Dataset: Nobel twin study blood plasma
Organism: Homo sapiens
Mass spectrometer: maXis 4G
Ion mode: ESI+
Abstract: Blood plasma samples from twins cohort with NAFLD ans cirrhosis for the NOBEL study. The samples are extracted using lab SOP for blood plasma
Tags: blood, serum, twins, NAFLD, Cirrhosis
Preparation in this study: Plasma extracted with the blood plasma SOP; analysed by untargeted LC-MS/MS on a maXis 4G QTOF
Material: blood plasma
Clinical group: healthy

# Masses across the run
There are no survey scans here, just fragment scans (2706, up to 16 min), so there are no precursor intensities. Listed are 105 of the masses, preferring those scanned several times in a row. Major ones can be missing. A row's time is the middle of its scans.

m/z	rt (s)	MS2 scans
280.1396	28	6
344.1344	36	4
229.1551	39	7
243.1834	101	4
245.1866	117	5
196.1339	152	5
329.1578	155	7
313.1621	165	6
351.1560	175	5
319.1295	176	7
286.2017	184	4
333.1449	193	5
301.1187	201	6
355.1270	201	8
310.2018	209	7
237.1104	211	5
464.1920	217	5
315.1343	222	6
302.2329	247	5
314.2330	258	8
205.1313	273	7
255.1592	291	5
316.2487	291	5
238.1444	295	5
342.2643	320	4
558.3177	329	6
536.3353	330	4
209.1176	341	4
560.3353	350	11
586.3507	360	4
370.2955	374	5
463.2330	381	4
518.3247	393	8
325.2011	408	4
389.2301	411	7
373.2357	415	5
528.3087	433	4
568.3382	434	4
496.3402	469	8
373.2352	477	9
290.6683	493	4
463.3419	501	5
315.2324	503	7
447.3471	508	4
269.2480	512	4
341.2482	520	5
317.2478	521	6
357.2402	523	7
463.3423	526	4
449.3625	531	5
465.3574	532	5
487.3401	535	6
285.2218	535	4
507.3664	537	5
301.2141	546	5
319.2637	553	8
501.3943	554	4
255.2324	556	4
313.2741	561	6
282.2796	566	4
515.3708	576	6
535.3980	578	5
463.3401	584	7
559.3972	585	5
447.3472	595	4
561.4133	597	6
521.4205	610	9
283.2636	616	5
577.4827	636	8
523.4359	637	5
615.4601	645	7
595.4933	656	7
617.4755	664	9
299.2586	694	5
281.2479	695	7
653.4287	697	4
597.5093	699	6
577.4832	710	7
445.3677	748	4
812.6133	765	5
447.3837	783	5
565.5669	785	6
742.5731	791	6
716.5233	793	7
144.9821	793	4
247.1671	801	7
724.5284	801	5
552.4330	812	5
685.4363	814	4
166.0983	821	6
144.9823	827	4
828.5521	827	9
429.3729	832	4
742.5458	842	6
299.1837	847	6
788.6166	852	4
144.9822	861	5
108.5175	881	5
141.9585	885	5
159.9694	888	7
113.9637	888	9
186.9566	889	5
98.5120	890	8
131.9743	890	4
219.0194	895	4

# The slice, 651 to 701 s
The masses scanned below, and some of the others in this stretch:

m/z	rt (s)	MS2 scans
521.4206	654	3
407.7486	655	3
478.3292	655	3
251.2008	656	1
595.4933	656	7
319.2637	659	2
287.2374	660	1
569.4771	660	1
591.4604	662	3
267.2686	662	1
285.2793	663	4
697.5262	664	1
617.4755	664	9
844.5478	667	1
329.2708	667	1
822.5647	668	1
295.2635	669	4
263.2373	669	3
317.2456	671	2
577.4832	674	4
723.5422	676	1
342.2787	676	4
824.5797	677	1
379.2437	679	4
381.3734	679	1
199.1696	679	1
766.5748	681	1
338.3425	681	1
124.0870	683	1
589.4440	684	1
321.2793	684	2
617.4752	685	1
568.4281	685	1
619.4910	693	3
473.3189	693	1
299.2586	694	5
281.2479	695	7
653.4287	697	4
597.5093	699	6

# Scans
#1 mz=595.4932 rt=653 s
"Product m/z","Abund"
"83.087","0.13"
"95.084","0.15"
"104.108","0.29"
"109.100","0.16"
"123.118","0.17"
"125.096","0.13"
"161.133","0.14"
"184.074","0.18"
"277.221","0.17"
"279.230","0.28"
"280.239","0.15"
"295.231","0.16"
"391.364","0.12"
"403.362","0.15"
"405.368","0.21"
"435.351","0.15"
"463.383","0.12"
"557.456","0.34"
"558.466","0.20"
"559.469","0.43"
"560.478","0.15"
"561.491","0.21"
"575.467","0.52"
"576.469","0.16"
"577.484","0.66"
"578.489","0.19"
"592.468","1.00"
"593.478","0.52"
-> Best ion formula, uncertain: C36H67O6+.

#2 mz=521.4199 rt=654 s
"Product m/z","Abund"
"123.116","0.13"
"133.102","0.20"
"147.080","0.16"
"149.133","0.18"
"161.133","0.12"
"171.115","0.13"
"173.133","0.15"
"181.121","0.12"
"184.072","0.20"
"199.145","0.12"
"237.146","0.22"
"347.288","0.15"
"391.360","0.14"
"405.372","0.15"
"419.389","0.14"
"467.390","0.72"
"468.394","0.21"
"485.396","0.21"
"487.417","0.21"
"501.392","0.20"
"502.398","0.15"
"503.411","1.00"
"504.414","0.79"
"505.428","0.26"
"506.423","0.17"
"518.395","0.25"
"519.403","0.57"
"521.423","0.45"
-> Best ion formula, uncertain: C32H57O5+.

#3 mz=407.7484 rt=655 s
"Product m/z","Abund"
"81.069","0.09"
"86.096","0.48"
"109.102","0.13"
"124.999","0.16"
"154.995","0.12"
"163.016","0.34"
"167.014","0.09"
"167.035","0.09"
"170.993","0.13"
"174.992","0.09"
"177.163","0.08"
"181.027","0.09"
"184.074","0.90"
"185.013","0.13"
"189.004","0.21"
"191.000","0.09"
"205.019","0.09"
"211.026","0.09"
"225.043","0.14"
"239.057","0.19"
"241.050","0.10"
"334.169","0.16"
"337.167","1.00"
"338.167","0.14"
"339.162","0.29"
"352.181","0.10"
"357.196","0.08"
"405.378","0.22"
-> Low-mass fragments fit 86.096 C5H12N+, 81.069 C6H9+.

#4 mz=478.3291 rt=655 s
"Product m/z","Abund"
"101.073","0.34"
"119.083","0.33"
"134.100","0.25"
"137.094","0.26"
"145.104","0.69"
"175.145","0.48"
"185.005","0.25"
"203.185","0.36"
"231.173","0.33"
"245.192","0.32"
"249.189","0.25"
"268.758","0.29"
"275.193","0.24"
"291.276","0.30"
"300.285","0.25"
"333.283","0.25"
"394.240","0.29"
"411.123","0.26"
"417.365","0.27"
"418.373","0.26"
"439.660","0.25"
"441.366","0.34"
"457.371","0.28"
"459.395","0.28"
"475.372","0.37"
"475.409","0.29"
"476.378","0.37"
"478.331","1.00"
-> Best ion formula, uncertain: C24H49NO6P+. This scan alone may not settle the call. Much of the strong signal is not assigned to this ion.

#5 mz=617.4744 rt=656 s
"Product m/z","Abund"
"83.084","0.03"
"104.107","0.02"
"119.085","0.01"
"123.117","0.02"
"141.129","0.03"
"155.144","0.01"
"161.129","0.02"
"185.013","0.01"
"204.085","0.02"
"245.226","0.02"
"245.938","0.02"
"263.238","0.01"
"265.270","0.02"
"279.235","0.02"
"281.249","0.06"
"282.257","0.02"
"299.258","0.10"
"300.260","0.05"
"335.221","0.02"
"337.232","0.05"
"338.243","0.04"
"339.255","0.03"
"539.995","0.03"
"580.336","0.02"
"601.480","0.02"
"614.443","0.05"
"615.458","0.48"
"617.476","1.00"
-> Best ion formula, uncertain: C36H66NaO6+. This scan alone may not settle the call.

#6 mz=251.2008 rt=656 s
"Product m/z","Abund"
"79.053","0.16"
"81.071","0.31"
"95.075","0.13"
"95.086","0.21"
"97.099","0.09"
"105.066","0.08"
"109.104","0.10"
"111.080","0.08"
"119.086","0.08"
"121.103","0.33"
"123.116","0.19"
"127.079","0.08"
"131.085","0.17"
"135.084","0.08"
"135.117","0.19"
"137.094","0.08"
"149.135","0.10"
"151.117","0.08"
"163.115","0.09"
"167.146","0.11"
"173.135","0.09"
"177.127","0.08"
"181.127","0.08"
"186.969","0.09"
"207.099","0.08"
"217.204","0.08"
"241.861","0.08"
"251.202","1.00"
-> Ion formula C16H27O2+; adduct and structure open.

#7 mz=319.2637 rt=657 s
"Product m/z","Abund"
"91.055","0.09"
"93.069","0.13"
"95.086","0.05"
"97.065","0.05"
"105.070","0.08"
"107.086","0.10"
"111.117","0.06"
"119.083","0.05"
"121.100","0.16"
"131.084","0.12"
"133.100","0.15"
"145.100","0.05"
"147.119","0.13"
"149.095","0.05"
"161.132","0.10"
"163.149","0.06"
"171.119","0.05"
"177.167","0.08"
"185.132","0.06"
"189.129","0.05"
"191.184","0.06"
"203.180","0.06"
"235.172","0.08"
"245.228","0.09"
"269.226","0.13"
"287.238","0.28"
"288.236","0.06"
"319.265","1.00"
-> Ion formula C21H35O2+; adduct and structure open. This scan alone may not settle the call.

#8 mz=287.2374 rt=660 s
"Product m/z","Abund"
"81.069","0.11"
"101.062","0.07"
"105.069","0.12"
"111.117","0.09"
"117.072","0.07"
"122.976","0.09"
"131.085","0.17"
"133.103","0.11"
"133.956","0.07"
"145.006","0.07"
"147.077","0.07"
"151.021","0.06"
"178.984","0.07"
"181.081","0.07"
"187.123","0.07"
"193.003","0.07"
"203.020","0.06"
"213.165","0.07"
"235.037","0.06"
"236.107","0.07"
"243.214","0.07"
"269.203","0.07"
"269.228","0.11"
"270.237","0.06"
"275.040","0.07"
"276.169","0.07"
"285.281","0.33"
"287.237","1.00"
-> Best ion formula, uncertain: C20H31O+. May be an in-source fragment.

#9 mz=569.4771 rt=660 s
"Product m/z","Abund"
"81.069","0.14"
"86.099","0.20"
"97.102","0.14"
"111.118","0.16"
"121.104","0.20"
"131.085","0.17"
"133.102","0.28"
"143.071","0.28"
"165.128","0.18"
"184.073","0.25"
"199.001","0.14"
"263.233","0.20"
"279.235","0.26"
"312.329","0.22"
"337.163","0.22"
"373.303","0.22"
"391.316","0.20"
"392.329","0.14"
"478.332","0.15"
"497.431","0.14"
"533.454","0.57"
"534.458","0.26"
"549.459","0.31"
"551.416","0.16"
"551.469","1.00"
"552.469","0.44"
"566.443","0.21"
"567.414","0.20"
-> Best ion formula, uncertain: C34H65O6+.

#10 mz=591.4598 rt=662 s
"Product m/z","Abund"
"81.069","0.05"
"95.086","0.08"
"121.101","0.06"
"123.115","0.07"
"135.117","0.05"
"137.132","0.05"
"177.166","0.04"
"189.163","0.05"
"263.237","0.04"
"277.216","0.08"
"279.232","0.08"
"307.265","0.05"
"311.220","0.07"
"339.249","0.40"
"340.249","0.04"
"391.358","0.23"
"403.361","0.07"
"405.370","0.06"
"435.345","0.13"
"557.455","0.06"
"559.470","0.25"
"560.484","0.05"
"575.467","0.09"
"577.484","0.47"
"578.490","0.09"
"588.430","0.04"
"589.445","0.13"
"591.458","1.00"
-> Best ion formula, uncertain: C34H64NaO6+. Another ion of the same compound would help confirm this.

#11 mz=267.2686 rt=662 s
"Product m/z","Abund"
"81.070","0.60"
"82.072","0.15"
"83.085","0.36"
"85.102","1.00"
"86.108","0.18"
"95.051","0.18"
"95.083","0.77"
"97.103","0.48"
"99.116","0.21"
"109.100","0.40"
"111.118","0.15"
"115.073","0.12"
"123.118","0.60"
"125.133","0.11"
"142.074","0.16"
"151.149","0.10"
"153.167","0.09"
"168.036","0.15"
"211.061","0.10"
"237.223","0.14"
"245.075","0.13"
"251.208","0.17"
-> Ion C18H35O+, likely [M+H]+ of C18H34O; structure open. This scan alone may not settle the call.
Fragment ions: 125.133: C9H17+ | 123.118: C9H15+ | 111.118: C8H15+ | 109.100: C8H13+ | 85.102: C6H13+ | 83.085: C6H11+ | 81.070: C6H9+

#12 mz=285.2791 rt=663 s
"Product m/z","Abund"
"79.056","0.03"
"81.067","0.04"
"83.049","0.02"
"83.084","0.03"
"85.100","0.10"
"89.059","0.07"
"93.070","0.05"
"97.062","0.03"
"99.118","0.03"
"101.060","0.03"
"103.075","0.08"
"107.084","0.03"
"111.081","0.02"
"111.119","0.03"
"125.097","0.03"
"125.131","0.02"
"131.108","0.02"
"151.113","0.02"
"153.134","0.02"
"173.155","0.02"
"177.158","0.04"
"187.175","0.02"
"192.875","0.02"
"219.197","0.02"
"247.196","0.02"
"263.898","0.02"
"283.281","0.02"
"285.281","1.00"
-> Ion formula C18H37O2+; adduct and structure open.

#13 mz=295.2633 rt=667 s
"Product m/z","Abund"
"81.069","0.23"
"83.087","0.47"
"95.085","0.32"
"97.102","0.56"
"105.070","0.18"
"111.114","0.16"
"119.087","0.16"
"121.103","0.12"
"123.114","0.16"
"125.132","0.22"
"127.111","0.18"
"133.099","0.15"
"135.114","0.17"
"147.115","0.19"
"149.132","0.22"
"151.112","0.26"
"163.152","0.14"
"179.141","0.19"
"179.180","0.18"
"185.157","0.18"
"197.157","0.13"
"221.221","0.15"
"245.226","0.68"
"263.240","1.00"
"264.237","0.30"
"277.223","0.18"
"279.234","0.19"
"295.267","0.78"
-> Low-mass fragments fit 151.112 C10H15O+, 149.132 C11H17+, 125.132 C9H17+, 95.085 C7H11+.

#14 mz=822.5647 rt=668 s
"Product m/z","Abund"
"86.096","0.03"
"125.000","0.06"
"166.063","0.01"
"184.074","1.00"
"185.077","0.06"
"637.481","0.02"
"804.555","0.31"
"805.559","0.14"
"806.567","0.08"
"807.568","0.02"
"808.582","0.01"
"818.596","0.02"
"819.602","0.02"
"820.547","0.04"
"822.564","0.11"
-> Probably PC 38:6;O, C46H80NO9P, as [M+H]+.
Fragment ions: 822.564: precursor | 804.555: C46H79NO8P+ loss of H2O | 184.074: C5H15NO4P+ | 125.000: C2H6O4P+

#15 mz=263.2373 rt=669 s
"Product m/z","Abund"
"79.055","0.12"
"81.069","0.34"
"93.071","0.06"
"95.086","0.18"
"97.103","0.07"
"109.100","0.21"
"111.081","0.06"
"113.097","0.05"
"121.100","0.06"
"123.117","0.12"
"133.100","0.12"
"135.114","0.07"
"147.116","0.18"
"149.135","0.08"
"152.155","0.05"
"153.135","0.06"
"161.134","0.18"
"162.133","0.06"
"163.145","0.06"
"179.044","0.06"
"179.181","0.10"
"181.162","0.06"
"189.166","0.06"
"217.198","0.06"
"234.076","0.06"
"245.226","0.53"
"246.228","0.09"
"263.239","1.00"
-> Precursor loses H2O to 245.226. Low-mass fragments fit 123.117 C9H15+, 111.081 C7H11O+, 95.086 C7H11+, 93.071 C7H9+, 79.055 C6H7+.

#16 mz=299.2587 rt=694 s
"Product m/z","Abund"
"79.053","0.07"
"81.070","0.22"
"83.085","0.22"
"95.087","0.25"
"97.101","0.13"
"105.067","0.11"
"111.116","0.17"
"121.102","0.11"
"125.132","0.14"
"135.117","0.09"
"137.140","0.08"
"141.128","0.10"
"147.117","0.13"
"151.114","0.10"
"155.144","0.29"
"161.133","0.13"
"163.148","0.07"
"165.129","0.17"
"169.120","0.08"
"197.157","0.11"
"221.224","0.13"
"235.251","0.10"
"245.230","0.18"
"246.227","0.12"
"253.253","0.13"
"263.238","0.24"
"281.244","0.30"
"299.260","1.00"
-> Ion formula C18H35O3+; adduct and structure open.

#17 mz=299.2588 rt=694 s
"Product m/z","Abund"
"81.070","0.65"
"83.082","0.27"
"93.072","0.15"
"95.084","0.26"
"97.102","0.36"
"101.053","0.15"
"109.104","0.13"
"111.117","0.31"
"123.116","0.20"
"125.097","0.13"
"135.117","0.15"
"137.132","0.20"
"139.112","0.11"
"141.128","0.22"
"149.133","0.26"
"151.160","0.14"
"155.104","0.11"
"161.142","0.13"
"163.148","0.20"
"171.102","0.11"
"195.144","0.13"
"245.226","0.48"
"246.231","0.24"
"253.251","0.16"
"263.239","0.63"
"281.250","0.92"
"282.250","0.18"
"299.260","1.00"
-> Ion formula C18H35O3+; adduct and structure open.

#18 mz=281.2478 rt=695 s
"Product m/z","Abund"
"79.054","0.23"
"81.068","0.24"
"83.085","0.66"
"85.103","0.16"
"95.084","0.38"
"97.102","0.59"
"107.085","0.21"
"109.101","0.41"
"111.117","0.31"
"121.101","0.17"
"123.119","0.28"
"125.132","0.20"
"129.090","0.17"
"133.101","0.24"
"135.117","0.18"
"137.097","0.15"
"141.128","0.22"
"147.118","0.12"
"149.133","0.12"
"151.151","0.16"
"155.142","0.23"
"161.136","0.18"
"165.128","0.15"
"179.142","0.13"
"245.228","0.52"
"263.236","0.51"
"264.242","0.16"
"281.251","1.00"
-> Low-mass fragments fit 165.128 C11H17O+, 149.133 C11H17+, 141.128 C9H17O+, 135.117 C10H15+, 125.132 C9H17+, 121.101 C9H13+, 111.117 C8H15+, 109.101 C8H13+, 107.085 C8H11+, 97.102 C7H13+, 79.054 C6H7+.

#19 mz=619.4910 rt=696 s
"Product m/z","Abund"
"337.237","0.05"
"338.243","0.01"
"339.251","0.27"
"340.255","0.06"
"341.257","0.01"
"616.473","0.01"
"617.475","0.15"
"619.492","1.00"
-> Best ion formula, uncertain: C36H68NaO6+. This scan alone may not settle the call.
Fragment ions: 619.492: precursor | 339.251: C18H36NaO4+ | 337.237: C20H33O4+

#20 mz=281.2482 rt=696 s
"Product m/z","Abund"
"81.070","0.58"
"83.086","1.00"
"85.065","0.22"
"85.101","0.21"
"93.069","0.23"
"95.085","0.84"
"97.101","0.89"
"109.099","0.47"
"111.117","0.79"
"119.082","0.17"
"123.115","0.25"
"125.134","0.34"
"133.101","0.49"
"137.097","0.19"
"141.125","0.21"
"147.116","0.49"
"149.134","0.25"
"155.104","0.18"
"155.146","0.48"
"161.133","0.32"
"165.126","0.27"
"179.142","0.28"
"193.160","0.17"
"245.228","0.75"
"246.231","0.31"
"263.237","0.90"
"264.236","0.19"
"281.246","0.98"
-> Ion formula C18H33O2+; adduct and structure open. This scan alone may not settle the call.

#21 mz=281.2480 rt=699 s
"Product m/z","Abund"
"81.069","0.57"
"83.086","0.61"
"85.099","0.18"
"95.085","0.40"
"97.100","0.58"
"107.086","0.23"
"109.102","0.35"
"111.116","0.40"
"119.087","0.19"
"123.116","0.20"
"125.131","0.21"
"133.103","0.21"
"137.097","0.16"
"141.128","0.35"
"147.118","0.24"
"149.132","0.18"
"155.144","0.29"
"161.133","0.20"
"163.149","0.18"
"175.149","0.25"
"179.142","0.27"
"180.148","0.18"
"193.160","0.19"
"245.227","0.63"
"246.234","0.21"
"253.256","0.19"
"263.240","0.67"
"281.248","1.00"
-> Ion formula C18H33O2+; adduct and structure open.
Fragment ions: 281.248: precursor | 246.234: C18H30+• | 245.227: C18H29+ loss of 2 H2O | 179.142: C12H19O+ | 163.149: C12H19+ | 155.144: C10H19O+ | 149.132: C11H17+ | 141.128: C9H17O+ | 137.097: C9H13O+ | 111.116: C8H15+ | 109.102: C8H13+ | 107.086: C8H11+ | 95.085: C7H11+ | 83.086: C6H11+ | 81.069: C6H9+

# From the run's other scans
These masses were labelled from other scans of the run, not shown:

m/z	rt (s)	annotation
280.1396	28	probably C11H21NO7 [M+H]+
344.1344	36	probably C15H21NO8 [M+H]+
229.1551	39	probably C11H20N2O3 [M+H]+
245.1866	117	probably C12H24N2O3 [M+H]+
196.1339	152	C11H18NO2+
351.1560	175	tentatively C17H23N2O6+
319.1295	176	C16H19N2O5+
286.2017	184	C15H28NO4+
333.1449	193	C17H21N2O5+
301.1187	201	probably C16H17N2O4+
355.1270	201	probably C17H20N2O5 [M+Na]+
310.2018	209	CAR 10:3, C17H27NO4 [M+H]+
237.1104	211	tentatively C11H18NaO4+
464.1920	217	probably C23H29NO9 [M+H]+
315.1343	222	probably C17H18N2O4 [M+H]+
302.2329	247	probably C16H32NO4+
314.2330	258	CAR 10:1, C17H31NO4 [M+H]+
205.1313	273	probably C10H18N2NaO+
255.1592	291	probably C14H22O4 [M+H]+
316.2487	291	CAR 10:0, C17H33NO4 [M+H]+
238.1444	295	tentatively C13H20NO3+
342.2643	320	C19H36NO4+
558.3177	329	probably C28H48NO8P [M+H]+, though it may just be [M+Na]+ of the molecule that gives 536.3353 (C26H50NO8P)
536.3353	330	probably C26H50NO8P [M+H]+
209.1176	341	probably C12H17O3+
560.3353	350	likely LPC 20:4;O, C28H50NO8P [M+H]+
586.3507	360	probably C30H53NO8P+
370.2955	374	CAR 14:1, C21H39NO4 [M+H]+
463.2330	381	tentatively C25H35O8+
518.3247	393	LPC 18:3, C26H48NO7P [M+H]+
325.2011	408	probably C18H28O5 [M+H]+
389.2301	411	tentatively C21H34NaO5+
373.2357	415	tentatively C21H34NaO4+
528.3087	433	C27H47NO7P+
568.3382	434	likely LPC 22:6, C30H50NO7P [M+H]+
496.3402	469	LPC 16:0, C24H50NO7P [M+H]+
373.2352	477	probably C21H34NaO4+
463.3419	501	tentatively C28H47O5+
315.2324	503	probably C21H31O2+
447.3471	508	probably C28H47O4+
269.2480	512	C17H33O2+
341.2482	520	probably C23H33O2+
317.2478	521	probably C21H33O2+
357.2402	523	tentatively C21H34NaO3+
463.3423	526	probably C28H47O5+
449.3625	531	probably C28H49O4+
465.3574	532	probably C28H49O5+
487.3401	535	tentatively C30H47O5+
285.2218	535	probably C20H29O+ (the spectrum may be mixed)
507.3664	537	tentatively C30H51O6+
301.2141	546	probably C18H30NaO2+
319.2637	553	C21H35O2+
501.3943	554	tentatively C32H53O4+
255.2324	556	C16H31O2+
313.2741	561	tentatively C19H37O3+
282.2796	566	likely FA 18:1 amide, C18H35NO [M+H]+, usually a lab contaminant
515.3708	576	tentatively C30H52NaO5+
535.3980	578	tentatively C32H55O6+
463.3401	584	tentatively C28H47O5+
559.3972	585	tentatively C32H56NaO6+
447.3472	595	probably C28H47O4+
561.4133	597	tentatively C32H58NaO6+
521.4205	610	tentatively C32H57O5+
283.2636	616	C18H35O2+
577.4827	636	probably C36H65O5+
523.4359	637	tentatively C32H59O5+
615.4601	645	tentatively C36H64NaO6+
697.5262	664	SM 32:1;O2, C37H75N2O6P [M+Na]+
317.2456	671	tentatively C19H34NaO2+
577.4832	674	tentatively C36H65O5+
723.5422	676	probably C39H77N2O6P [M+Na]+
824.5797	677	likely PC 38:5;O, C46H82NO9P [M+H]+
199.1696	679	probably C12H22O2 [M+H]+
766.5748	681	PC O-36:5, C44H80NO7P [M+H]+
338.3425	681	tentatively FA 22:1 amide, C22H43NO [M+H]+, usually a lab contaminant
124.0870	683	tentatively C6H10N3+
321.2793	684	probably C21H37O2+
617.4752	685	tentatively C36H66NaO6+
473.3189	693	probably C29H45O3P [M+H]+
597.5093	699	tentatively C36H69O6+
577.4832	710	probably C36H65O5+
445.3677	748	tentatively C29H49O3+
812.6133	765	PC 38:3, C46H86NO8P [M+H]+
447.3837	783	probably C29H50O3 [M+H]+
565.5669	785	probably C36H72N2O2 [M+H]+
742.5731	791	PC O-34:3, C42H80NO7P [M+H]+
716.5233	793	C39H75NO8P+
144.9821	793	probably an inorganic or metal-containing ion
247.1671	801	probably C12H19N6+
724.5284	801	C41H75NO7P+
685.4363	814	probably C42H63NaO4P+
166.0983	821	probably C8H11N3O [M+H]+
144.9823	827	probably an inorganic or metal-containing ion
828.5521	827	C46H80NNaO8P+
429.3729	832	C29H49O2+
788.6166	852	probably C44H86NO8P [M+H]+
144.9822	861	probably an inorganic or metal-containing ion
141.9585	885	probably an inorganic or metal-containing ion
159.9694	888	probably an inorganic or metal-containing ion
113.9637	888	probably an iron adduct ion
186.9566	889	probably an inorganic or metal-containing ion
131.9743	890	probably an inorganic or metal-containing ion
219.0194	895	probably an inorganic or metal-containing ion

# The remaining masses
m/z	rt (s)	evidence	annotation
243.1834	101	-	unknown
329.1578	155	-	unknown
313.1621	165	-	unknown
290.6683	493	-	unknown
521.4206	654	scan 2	tentatively C32H57O5+
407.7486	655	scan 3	unknown
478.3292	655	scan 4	tentatively C24H49NO6P+ (the spectrum may be mixed)
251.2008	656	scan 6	probably C16H27O2+
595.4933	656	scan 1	tentatively C36H67O6+
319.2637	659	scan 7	probably C21H35O2+
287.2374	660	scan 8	tentatively C20H31O+
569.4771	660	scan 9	tentatively C34H65O6+
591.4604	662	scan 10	tentatively C34H64NaO6+
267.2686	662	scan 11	probably C18H34O [M+H]+
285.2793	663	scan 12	probably C18H37O2+
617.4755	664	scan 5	tentatively C36H66NaO6+
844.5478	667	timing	probably [M+Na]+ of the molecule that gives 822.5647 (likely PC 38:6;O)
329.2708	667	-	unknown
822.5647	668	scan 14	likely PC 38:6;O, C46H80NO9P [M+H]+
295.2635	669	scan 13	unknown
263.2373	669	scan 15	unknown
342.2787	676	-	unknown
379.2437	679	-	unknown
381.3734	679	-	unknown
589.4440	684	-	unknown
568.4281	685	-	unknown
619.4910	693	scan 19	tentatively C36H68NaO6+
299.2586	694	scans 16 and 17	probably C18H35O3+
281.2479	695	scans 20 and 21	probably C18H33O2+
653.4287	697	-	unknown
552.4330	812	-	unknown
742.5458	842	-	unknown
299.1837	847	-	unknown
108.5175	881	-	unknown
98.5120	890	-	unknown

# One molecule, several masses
- At 668 s, 2 masses probably come from one molecule, likely PC 38:6;O (C46H80NO9P): 822.5647 [M+H]+ and 844.5478 [M+Na]+.